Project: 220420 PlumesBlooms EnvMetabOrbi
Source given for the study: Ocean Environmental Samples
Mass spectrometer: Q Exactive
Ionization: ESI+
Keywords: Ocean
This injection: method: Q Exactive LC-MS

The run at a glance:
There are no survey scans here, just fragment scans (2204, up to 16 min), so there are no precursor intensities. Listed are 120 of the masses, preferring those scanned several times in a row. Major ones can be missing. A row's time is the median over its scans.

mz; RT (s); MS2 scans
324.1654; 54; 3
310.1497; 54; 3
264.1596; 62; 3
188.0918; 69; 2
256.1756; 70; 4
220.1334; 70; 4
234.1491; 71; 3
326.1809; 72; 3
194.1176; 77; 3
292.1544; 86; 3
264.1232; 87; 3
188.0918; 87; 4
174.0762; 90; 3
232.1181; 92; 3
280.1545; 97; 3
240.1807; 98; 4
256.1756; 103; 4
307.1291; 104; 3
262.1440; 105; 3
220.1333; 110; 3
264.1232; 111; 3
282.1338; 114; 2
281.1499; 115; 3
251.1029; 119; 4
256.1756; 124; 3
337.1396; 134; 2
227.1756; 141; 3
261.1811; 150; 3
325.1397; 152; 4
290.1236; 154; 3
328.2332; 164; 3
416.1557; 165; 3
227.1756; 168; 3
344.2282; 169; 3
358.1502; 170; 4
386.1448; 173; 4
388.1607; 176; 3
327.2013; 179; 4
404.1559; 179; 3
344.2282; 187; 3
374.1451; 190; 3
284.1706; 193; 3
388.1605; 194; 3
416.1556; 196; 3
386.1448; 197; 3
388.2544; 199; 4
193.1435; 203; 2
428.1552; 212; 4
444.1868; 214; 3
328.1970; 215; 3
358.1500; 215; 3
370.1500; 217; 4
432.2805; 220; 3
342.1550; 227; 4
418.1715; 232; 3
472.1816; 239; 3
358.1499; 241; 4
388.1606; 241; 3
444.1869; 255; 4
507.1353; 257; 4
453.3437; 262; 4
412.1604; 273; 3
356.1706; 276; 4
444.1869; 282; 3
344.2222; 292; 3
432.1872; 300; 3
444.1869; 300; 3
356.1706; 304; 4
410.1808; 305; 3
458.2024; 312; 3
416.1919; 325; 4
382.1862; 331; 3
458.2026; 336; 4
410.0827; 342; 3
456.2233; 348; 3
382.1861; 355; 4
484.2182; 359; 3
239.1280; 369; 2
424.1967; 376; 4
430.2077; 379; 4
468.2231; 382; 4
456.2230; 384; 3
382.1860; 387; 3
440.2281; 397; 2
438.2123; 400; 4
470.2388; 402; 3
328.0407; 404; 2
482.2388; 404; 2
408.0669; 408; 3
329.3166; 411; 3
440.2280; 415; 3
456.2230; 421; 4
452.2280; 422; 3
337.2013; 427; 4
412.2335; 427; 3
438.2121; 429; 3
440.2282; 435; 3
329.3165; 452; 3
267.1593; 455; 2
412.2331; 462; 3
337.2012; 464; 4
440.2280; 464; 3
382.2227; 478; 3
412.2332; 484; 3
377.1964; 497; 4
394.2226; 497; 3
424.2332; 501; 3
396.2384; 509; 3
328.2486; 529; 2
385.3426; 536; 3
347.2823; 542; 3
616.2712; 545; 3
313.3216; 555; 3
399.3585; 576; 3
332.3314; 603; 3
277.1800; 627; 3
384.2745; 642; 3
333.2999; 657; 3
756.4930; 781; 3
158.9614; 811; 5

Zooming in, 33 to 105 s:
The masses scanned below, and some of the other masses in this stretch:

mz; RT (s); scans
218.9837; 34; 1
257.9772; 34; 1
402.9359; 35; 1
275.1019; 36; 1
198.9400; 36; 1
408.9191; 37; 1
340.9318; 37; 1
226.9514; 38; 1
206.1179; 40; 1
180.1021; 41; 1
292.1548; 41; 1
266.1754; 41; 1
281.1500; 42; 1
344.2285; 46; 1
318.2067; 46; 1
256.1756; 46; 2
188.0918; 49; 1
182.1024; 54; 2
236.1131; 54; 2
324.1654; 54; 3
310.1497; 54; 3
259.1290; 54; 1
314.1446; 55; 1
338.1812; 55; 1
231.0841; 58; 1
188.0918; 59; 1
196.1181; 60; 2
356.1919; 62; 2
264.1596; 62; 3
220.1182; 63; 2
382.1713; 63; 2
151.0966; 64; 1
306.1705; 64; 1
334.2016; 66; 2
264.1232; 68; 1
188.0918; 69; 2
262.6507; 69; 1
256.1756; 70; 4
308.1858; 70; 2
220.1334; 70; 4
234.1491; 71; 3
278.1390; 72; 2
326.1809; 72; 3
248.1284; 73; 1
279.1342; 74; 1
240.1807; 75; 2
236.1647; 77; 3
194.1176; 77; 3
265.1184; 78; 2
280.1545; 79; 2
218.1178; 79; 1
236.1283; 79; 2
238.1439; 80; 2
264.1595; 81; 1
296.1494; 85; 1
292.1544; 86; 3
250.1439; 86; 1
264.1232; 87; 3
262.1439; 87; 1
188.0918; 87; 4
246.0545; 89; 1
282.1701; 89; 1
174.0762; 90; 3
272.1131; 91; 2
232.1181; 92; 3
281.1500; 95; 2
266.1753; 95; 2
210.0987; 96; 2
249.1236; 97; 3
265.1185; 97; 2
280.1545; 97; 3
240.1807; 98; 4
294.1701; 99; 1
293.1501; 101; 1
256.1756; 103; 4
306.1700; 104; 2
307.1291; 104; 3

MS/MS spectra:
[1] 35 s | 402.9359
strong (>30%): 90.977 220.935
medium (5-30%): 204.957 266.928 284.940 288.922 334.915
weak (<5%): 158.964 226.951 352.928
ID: Likely inorganic or metal-containing ion. Confidence 0.80.

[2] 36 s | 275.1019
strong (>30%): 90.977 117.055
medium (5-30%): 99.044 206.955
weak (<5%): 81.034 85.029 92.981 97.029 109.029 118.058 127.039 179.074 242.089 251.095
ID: Low-mass fragments fit 117.055 C5H9O3+, 99.044 C5H7O2+. Formula: undetermined. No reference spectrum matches.

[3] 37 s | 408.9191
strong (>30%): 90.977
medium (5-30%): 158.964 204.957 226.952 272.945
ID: Likely inorganic or metal-containing ion. Confidence 0.80.

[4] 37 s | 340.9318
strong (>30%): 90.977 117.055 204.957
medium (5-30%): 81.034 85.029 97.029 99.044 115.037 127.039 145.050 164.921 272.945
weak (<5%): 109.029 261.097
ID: Likely inorganic or metal-containing ion. Confidence 0.80.

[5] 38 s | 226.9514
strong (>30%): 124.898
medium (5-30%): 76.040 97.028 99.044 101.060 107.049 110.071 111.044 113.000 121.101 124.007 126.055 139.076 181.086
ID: Likely salt cluster ion. This scan alone may not settle the call. Confidence 0.78.

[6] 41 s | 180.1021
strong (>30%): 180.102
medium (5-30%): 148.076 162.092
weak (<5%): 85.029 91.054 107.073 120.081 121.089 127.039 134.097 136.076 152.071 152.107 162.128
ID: Ion C10H14NO2+, likely [M+H]+ of C10H13NO2; structure open. Confidence 0.88.
Peak assignments:
- 180.102 C10H14NO2+ precursor
- 162.092 C10H12NO+ (H2O lost)
- 152.107 C9H14NO+ (CO lost)
- 152.071 C8H10NO2+ (C2H4 lost)
- 148.076 C9H10NO+ (CH4O lost)
- 136.076 C8H10NO+ (C2H4O lost)
- 134.097 C9H12N+ (CH2O2 lost)
- 121.089 C8H11N+•
- 120.081 C8H10N+ (C2H4O2 lost)
- 107.073 C7H9N+•
- 91.054 C7H7+ (C3H7NO2 lost)
- 85.029 C4H5O2+ (C6H9N lost)
Ranked candidates for C10H13NO2 [M+H]+:
- 0.09 fusaric acid, CCCCc1ccc(C(=O)O)nc1
- 0.04 3-(5-ethyl-2-pyridinyl)propanoic acid, CCc1ccc(CCC(=O)O)nc1
- 0.87 none of these

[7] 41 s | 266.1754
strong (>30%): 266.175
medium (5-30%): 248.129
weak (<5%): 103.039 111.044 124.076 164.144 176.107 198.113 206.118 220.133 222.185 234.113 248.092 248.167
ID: Best ion formula, uncertain: C15H24NO3+.

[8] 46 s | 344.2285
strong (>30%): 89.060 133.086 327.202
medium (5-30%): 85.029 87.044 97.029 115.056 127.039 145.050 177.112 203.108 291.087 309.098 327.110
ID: Tentatively heptaethylene glycol, OCCOCCOCCOCCOCCOCCOCCO (C14H30O8, [M+NH4]+). Confidence 0.62.
Peak assignments:
- 327.202 C14H31O8+ (NH3 lost)
- 177.112 C8H17O4+
- 145.050 C6H9O4+
- 133.086 C6H13O3+
- 127.039 C6H7O3+
- 97.029 C5H5O2+
- 89.060 C4H9O2+
- 87.044 C4H7O2+
- 85.029 C4H5O2+
Ranked candidates for C14H30O8 [M+NH4]+:
- 0.62 heptaethylene glycol, OCCOCCOCCOCCOCCOCCOCCO
- 0.38 none of these

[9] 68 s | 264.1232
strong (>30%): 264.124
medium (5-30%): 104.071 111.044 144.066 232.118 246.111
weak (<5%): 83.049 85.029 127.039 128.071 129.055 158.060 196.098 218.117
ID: Ion formula C14H18NO4+; adduct and structure open. Confidence 1.00.
Peak assignments:
- 264.124 C14H18NO4+ precursor
- 158.060 C10H8NO+
- 144.066 C6H10NO3+
- 129.055 C6H9O3+
- 128.071 C6H10NO2+
- 127.039 C6H7O3+
- 111.044 C6H7O2+
- 104.071 C4H10NO2+
- 85.029 C4H5O2+
- 83.049 C5H7O+

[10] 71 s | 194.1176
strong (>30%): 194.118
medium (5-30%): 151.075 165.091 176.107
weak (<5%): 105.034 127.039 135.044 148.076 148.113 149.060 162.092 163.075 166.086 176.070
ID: Ion C11H16NO2+, likely [M+H]+ of C11H15NO2; structure open. Confidence 0.89. Class: Tetrahydroisoquinolines.
Peak assignments:
- 194.118 C11H16NO2+ precursor
- 176.107 C11H14NO+ (H2O lost)
- 166.086 C9H12NO2+ (C2H4 lost)
- 165.091 C10H13O2+ (CH3N lost)
- 163.075 C10H11O2+ (CH5N lost)
- 162.092 C10H12NO+ (CH4O lost)
- 151.075 C9H11O2+ (C2H5N lost)
- 149.060 C9H9O2+ (C2H7N lost)
- 148.113 C10H14N+ (CH2O2 lost)
- 148.076 C9H10NO+ (C2H6O lost)
- 135.044 C8H7O2+ (C3H9N lost)
- 105.034 C7H5O+ (C4H11NO lost)
Ranked candidates for C11H15NO2 [M+H]+:
- 0.21 7-methoxy-2-methyl-3,4-dihydro-1H-isoquinolin-6-ol, COc1cc2c(cc1O)CCN(C)C2
- 0.15 Corypalline, COc1cc2c(cc1O)CN(C)CC2
- 0.06 5-methoxy-2-methyl-3,4-dihydro-1H-isoquinolin-7-ol, COc1cc(O)cc2c1CCN(C)C2
- 0.04 n-methylsalsolinol, CC1c2cc(O)c(O)cc2CCN1C
- 0.54 none of these

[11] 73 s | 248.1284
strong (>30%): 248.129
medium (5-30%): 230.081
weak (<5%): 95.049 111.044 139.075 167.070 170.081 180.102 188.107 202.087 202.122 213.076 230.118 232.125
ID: Ion formula C14H18NO3+; adduct and structure open. Confidence 0.99.
Peak assignments:
- 248.129 C14H18NO3+ precursor
- 230.118 C14H16NO2+ (H2O lost)
- 202.122 C13H16NO+ (CH2O2 lost)
- 202.087 C12H12NO2+ (C2H6O lost)
- 188.107 C12H14NO+ (C2H4O2 lost)
- 180.102 C10H14NO2+ (C4H4O lost)
- 170.081 C8H12NO3+ (C6H6 lost)
- 167.070 C9H11O3+ (C5H7N lost)
- 139.075 C8H11O2+
- 111.044 C6H7O2+
- 95.049 C6H7O+

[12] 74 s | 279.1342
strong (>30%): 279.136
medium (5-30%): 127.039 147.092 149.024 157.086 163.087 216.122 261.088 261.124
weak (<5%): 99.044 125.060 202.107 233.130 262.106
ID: Ion C14H19N2O4+, likely [M+H]+ of C14H18N2O4; structure open. Confidence 0.84.
Peak assignments:
- 279.136 C14H19N2O4+ precursor
- 261.124 C14H17N2O3+ (H2O lost)
- 202.107 C9H16NO4+ (C5H3N lost)
- 163.087 C9H11N2O+
- 157.086 C8H13O3+
- 149.024 C8H5O3+
- 147.092 C9H11N2+
- 127.039 C6H7O3+
- 125.060 C7H9O2+
- 99.044 C5H7O2+
Ranked candidates for C14H18N2O4 [M+H]+:
- 0.16 alpha-ribazole, Cc1cc2ncn(C3OC(CO)C(O)C3O)c2cc1C
- 0.04 prolyltyrosine, O=C(O)C(Cc1ccc(O)cc1)NC(=O)C1CCCN1
- 0.80 none of these

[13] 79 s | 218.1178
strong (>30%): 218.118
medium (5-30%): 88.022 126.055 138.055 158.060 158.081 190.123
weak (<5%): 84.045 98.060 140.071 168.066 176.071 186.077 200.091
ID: Ion formula C13H16NO2+; adduct and structure open. Confidence 1.00.
Peak assignments:
- 218.118 C13H16NO2+ precursor
- 190.123 C12H16NO+ (CO lost)
- 176.071 C10H10NO2+ (C3H6 lost)
- 158.060 C10H8NO+ (C3H8O lost)
- 140.071 C7H10NO2+ (C6H6 lost)
- 138.055 C7H8NO2+ (C6H8 lost)
- 126.055 C6H8NO2+ (C7H8 lost)
- 98.060 C5H8NO+
- 84.045 C4H6NO+

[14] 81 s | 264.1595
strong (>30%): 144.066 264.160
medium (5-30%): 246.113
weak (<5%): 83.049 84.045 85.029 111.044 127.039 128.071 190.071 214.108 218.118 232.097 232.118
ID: Ion formula C15H22NO3+; adduct and structure open. Confidence 0.95.
Peak assignments:
- 264.160 C15H22NO3+ precursor
- 218.118 C13H16NO2+ (C2H6O lost)
- 144.066 C6H10NO3+
- 128.071 C6H10NO2+
- 127.039 C6H7O3+
- 111.044 C6H7O2+
- 85.029 C4H5O2+
- 84.045 C4H6NO+
- 83.049 C5H7O+

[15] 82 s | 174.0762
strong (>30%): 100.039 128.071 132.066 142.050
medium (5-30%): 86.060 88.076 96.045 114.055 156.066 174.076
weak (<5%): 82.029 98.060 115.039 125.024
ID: Ion formula C7H12NO4+; adduct and structure open. Confidence 1.00. Class: Carboxylic acids and derivatives.
Peak assignments:
- 174.076 C7H12NO4+ precursor
- 156.066 C7H10NO3+ (H2O lost)
- 142.050 C6H8NO3+ (CH4O lost)
- 132.066 C5H10NO3+ (C2H2O lost)
- 128.071 C6H10NO2+ (CH2O2 lost)
- 114.055 C5H8NO2+ (C2H4O2 lost)
- 100.039 C4H6NO2+ (C3H6O2 lost)
- 96.045 C5H6NO+ (C2H6O3 lost)
- 88.076 C4H10NO+ (C3H2O3 lost)
- 86.060 C4H8NO+ (C3H4O3 lost)

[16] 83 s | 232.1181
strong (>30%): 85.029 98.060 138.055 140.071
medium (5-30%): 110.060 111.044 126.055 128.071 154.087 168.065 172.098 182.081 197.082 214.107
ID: Ion formula C10H18NO5+; adduct and structure open. Confidence 1.00.
Peak assignments:
- 214.107 C10H16NO4+ (H2O lost)
- 197.082 C10H13O4+ (H2O + NH3 lost)
- 182.081 C9H12NO3+
- 172.098 C8H14NO3+ (C2H4O2 lost)
- 168.065 C8H10NO3+
- 154.087 C8H12NO2+ (C2H6O3 lost)
- 140.071 C7H10NO2+ (C3H8O3 lost)
- 138.055 C7H8NO2+
- 128.071 C6H10NO2+
- 126.055 C6H8NO2+
- 111.044 C6H7O2+
- 110.060 C6H8NO+
- 98.060 C5H8NO+
- 85.029 C4H5O2+

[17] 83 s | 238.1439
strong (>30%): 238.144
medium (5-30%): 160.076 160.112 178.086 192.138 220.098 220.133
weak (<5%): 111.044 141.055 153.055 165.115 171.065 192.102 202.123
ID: Ion C13H20NO3+, likely [M+H]+ of C13H19NO3; structure open. Confidence 0.97.
Peak assignments:
- 238.144 C13H20NO3+ precursor
- 220.133 C13H18NO2+ (H2O lost)
- 202.123 C13H16NO+ (2 H2O lost)
- 192.138 C12H18NO+ (CH2O2 lost)
- 192.102 C11H14NO2+ (C2H6O lost)
- 178.086 C10H12NO2+ (C3H8O lost)
- 160.112 C11H14N+ (C2H6O3 lost)
- 160.076 C10H10NO+
- 153.055 C8H9O3+ (C5H11N lost)
- 141.055 C7H9O3+ (C6H11N lost)
- 111.044 C6H7O2+

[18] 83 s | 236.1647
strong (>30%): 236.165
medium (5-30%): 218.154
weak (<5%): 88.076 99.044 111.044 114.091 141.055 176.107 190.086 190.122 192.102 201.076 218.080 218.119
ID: Ion formula C14H22NO2+; adduct and structure open. Confidence 0.99.
Peak assignments:
- 236.165 C14H22NO2+ precursor
- 218.154 C14H20NO+ (H2O lost)
- 192.102 C11H14NO2+ (C3H8 lost)
- 190.122 C12H16NO+ (C2H6O lost)
- 176.107 C11H14NO+ (C3H8O lost)
- 114.091 C6H12NO+
- 111.044 C6H7O2+
- 99.044 C5H7O2+
- 88.076 C4H10NO+

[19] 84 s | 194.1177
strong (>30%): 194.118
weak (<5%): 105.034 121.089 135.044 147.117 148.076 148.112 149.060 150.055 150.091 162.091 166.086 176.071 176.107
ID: Ion formula C11H16NO2+; adduct and structure open. Confidence 0.99.
Peak assignments:
- 194.118 C11H16NO2+ precursor
- 176.107 C11H14NO+ (H2O lost)
- 166.086 C9H12NO2+ (C2H4 lost)
- 162.091 C10H12NO+ (CH4O lost)
- 150.091 C9H12NO+ (C2H4O lost)
- 150.055 C8H8NO2+ (C3H8 lost)
- 149.060 C9H9O2+ (C2H7N lost)
- 148.112 C10H14N+ (CH2O2 lost)
- 148.076 C9H10NO+ (C2H6O lost)
- 135.044 C8H7O2+ (C3H9N lost)
- 121.089 C8H11N+•
- 105.034 C7H5O+ (C4H11NO lost)

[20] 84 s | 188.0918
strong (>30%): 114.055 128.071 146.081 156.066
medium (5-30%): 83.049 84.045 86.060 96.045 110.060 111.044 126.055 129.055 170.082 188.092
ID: Ion formula C8H14NO4+; adduct and structure open. Confidence 1.00. Class: Organooxygen compounds.
Peak assignments:
- 188.092 C8H14NO4+ precursor
- 170.082 C8H12NO3+ (H2O lost)
- 156.066 C7H10NO3+ (CH4O lost)
- 146.081 C6H12NO3+ (C2H2O lost)
- 129.055 C6H9O3+ (C2H5NO lost)
- 128.071 C6H10NO2+ (C2H4O2 lost)
- 126.055 C6H8NO2+ (C2H6O2 lost)
- 114.055 C5H8NO2+ (C3H6O2 lost)
- 111.044 C6H7O2+ (C2H7NO2 lost)
- 110.060 C6H8NO+ (C2H6O3 lost)
- 96.045 C5H6NO+ (C3H8O3 lost)
- 86.060 C4H8NO+
- 84.045 C4H6NO+
- 83.049 C5H7O+

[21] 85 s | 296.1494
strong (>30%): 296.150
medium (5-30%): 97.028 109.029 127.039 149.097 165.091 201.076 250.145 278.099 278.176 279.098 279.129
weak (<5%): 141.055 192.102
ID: Ion C15H22NO5+, likely [M+H]+ of C15H21NO5; structure open. Confidence 0.94.
Peak assignments:
- 296.150 C15H22NO5+ precursor
- 250.145 C14H20NO3+ (CH2O2 lost)
- 201.076 C9H13O5+ (C6H9N lost)
- 192.102 C11H14NO2+
- 165.091 C10H13O2+
- 149.097 C10H13O+
- 141.055 C7H9O3+
- 127.039 C6H7O3+
- 109.029 C6H5O2+
- 97.028 C5H5O2+

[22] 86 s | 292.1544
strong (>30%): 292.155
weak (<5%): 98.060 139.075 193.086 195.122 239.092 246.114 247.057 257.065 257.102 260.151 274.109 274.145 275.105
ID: Ion formula C16H22NO4+; adduct and structure open. Confidence 0.99.
Peak assignments:
- 292.155 C16H22NO4+ precursor
- 193.086 C11H13O3+ (C5H9NO lost)
- 139.075 C8H11O2+
- 98.060 C5H8NO+

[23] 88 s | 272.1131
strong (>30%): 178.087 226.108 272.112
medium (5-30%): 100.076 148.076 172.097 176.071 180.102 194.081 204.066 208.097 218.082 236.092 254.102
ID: Ion C12H18NO6+, likely [M+H]+ of C12H17NO6; structure open. Confidence 0.89.
Peak assignments:
- 272.112 C12H18NO6+ precursor
- 254.102 C12H16NO5+ (H2O lost)
- 236.092 C12H14NO4+ (2 H2O lost)
- 226.108 C11H16NO4+ (CH2O2 lost)
- 218.082 C12H12NO3+ (3 H2O lost)
- 208.097 C11H14NO3+ (CH2O2 + H2O lost)
- 204.066 C11H10NO3+
- 194.081 C10H12NO3+ (C2H6O3 lost)
- 180.102 C10H14NO2+ (C2H4O4 lost)
- 178.087 C10H12NO2+ (C2H6O4 lost)
- 176.071 C10H10NO2+
- 172.097 C8H14NO3+
- 148.076 C9H10NO+
- 100.076 C5H10NO+

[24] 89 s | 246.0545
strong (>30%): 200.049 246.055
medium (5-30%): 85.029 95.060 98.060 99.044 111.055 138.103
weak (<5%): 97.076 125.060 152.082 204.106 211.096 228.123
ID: Best ion formula, uncertain: C8H12N3O4S+. Confidence 0.89.
Peak assignments:
- 246.055 C8H12N3O4S+ precursor
- 200.049 C7H10N3O2S+ (CH2O2 lost)
- 152.082 C7H10N3O+ (CH2O3S lost)
- 138.103 C7H12N3+
- 125.060 C7H9O2+
- 111.055 C5H7N2O+
- 99.044 C5H7O2+
- 98.060 C5H8NO+
- 97.076 C5H9N2+
- 95.060 C5H7N2+
- 85.029 C4H5O2+

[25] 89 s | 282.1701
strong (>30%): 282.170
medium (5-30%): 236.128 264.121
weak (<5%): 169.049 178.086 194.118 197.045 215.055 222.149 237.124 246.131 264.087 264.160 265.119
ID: Ion C15H24NO4+, likely [M+H]+ of C15H23NO4; structure open. Confidence 0.84.
Peak assignments:
- 282.170 C15H24NO4+ precursor
- 264.160 C15H22NO3+ (H2O lost)
- 236.128 C13H18NO3+ (C2H6O lost)
- 222.149 C13H20NO2+ (C2H4O2 lost)
- 194.118 C11H16NO2+ (C4H8O2 lost)
- 178.086 C10H12NO2+
- 169.049 C8H9O4+

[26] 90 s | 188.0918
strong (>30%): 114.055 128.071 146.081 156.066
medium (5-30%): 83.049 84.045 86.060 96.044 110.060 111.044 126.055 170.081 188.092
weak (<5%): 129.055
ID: Ion formula C8H14NO4+; adduct and structure open. Confidence 1.00.
Peak assignments:
- 188.092 C8H14NO4+ precursor
- 170.081 C8H12NO3+ (H2O lost)
- 156.066 C7H10NO3+ (CH4O lost)
- 146.081 C6H12NO3+ (C2H2O lost)
- 129.055 C6H9O3+ (C2H5NO lost)
- 128.071 C6H10NO2+ (C2H4O2 lost)
- 126.055 C6H8NO2+ (C2H6O2 lost)
- 114.055 C5H8NO2+ (C3H6O2 lost)
- 111.044 C6H7O2+ (C2H7NO2 lost)
- 110.060 C6H8NO+ (C2H6O3 lost)
- 96.044 C5H6NO+ (C3H8O3 lost)
- 86.060 C4H8NO+
- 84.045 C4H6NO+
- 83.049 C5H7O+

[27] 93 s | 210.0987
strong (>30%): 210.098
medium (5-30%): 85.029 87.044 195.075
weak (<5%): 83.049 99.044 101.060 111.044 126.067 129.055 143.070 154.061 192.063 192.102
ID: Ion C8H12N5O2+, likely [M+H]+ of C8H11N5O2; structure open. Confidence 0.96.
Peak assignments:
- 210.098 C8H12N5O2+ precursor
- 195.075 C7H9N5O2+•
- 154.061 C6H8N3O2+ (C2H4N2 lost)
- 126.067 C5H8N3O+ (C3H4N2O lost)
- 101.060 C5H9O2+
- 99.044 C5H7O2+
- 87.044 C4H7O2+
- 85.029 C4H5O2+
- 83.049 C5H7O+

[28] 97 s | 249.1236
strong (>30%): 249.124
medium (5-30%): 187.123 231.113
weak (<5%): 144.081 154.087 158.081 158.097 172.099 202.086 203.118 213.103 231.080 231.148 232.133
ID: Ion formula C13H17N2O3+; adduct and structure open. Confidence 0.99.
Peak assignments:
- 249.124 C13H17N2O3+ precursor
- 231.113 C13H15N2O2+ (H2O lost)
- 203.118 C12H15N2O+ (CH2O2 lost)
- 202.086 C12H12NO2+ (CH5NO lost)
- 187.123 C12H15N2+ (CH2O3 lost)
- 172.099 C11H12N2+•
- 158.097 C11H12N+ (C2H5NO3 lost)
- 158.081 C7H12NO3+ (C6H5N lost)
- 154.087 C8H12NO2+ (C5H5NO lost)
- 144.081 C10H10N+

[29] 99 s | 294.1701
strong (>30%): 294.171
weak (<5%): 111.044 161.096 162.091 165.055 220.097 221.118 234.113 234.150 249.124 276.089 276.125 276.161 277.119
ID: Best ion formula, uncertain: C16H24NO4+. Confidence 0.89.
Peak assignments:
- 294.171 C16H24NO4+ precursor
- 234.150 C14H20NO2+ (C2H4O2 lost)
- 234.113 C13H16NO3+ (C3H8O lost)
- 221.118 C13H17O3+ (C3H7NO lost)
- 220.097 C12H14NO3+ (C4H10O lost)
- 165.055 C9H9O3+
- 162.091 C10H12NO+
- 161.096 C11H13O+
- 111.044 C6H7O2+

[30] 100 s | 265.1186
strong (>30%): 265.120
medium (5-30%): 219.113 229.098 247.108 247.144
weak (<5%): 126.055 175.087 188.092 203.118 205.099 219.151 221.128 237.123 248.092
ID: Ion formula C13H17N2O4+; adduct and structure open. Confidence 1.00.
Peak assignments:
- 265.120 C13H17N2O4+ precursor
- 248.092 C13H14NO4+ (NH3 lost)
- 247.108 C13H15N2O3+ (H2O lost)
- 237.123 C12H17N2O3+ (CO lost)
- 229.098 C13H13N2O2+ (2 H2O lost)
- 221.128 C12H17N2O2+ (CO2 lost)
- 219.113 C12H15N2O2+ (CH2O2 lost)
- 203.118 C12H15N2O+ (CH2O3 lost)
- 188.092 C8H14NO4+ (C5H3N lost)
- 175.087 C10H11N2O+ (C3H6O3 lost)
- 126.055 C6H8NO2+

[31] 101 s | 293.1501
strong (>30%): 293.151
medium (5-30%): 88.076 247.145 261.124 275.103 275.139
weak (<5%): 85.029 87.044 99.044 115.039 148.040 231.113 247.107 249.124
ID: Ion formula C15H21N2O4+; adduct and structure open. Confidence 1.00.
Peak assignments:
- 293.151 C15H21N2O4+ precursor
- 275.139 C15H19N2O3+ (H2O lost)
- 261.124 C14H17N2O3+ (CH4O lost)
- 249.124 C13H17N2O3+ (C2H4O lost)
- 247.145 C14H19N2O2+ (CH2O2 lost)
- 247.107 C13H15N2O3+ (C2H6O lost)
- 231.113 C13H15N2O2+ (C2H6O2 lost)
- 148.040 C8H6NO2+
- 115.039 C5H7O3+
- 99.044 C5H7O2+
- 88.076 C4H10NO+
- 87.044 C4H7O2+
- 85.029 C4H5O2+

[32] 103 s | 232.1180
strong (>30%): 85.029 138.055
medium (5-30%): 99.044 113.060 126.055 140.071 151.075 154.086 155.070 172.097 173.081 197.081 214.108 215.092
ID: Ion formula C10H18NO5+; adduct and structure open. Confidence 1.00.
Peak assignments:
- 215.092 C10H15O5+ (NH3 lost)
- 214.108 C10H16NO4+ (H2O lost)
- 197.081 C10H13O4+ (H2O + NH3 lost)
- 173.081 C8H13O4+ (C2H5NO lost)
- 172.097 C8H14NO3+ (C2H4O2 lost)
- 155.070 C8H11O3+ (C2H7NO2 lost)
- 154.086 C8H12NO2+ (C2H6O3 lost)
- 151.075 C9H11O2+
- 140.071 C7H10NO2+ (C3H8O3 lost)
- 138.055 C7H8NO2+
- 126.055 C6H8NO2+
- 113.060 C6H9O2+
- 99.044 C5H7O2+
- 85.029 C4H5O2+

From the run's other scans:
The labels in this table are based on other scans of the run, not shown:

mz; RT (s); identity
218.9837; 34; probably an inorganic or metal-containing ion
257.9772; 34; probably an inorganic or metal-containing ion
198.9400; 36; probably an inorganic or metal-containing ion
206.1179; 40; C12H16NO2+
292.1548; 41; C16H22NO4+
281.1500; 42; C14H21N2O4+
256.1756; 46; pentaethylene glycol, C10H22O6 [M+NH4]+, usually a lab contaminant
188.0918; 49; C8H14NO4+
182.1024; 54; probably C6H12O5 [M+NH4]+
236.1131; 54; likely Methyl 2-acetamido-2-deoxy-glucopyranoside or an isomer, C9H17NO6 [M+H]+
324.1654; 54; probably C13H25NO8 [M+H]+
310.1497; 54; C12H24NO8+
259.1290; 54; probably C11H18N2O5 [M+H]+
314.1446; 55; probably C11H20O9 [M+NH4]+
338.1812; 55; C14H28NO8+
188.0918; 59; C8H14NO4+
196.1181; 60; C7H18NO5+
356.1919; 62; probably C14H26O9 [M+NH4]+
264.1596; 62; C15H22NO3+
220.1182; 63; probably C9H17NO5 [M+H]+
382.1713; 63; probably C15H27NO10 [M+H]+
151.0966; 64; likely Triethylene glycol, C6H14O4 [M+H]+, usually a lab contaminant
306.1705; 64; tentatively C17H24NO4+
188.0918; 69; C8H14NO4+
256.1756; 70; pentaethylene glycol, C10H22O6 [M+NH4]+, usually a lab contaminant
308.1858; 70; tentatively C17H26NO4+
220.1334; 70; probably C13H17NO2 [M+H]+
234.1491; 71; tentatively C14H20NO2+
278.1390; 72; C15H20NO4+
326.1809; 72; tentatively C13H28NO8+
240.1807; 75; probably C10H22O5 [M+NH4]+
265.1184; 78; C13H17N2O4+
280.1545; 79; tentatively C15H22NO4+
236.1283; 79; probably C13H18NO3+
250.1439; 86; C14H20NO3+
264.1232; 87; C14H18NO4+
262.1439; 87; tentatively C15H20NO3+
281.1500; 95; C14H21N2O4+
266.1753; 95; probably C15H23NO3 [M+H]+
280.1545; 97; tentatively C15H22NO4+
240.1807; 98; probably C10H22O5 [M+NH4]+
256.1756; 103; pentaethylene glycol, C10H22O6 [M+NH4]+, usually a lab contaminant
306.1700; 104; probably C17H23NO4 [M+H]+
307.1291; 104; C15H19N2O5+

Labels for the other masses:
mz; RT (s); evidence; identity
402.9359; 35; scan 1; probably an inorganic or metal-containing ion
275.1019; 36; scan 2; not assigned
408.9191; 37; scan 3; probably an inorganic or metal-containing ion
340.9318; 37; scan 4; probably an inorganic or metal-containing ion
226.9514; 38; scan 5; probably a salt cluster ion
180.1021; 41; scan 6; probably C10H13NO2 [M+H]+
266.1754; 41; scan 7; tentatively C15H24NO3+
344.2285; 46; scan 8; tentatively heptaethylene glycol, C14H30O8 [M+NH4]+, usually a lab contaminant
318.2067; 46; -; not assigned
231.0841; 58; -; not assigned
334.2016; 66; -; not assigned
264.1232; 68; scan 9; C14H18NO4+
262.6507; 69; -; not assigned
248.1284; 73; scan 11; C14H18NO3+
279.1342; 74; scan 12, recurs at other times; probably C14H18N2O4 [M+H]+ (perhaps background, or a peak's tail)
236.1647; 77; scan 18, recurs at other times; C14H22NO2+ (perhaps background, or a peak's tail)
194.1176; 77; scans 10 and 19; probably C11H15NO2 [M+H]+
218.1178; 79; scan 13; C13H16NO2+
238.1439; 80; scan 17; probably C13H19NO3 [M+H]+
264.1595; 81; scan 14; C15H22NO3+
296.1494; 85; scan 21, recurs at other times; probably C15H21NO5 [M+H]+ (perhaps background, or a peak's tail)
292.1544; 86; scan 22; C16H22NO4+
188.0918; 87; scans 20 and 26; C8H14NO4+
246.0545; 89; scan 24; tentatively C8H12N3O4S+
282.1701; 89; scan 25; probably C15H23NO4 [M+H]+
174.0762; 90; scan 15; C7H12NO4+
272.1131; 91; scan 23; probably C12H17NO6 [M+H]+
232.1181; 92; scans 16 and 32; C10H18NO5+
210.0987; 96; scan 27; probably C8H11N5O2 [M+H]+
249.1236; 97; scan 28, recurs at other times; C13H17N2O3+ (perhaps background, or a peak's tail)
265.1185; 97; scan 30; C13H17N2O4+
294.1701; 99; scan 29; tentatively C16H24NO4+
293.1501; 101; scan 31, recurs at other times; C15H21N2O4+ (perhaps background, or a peak's tail)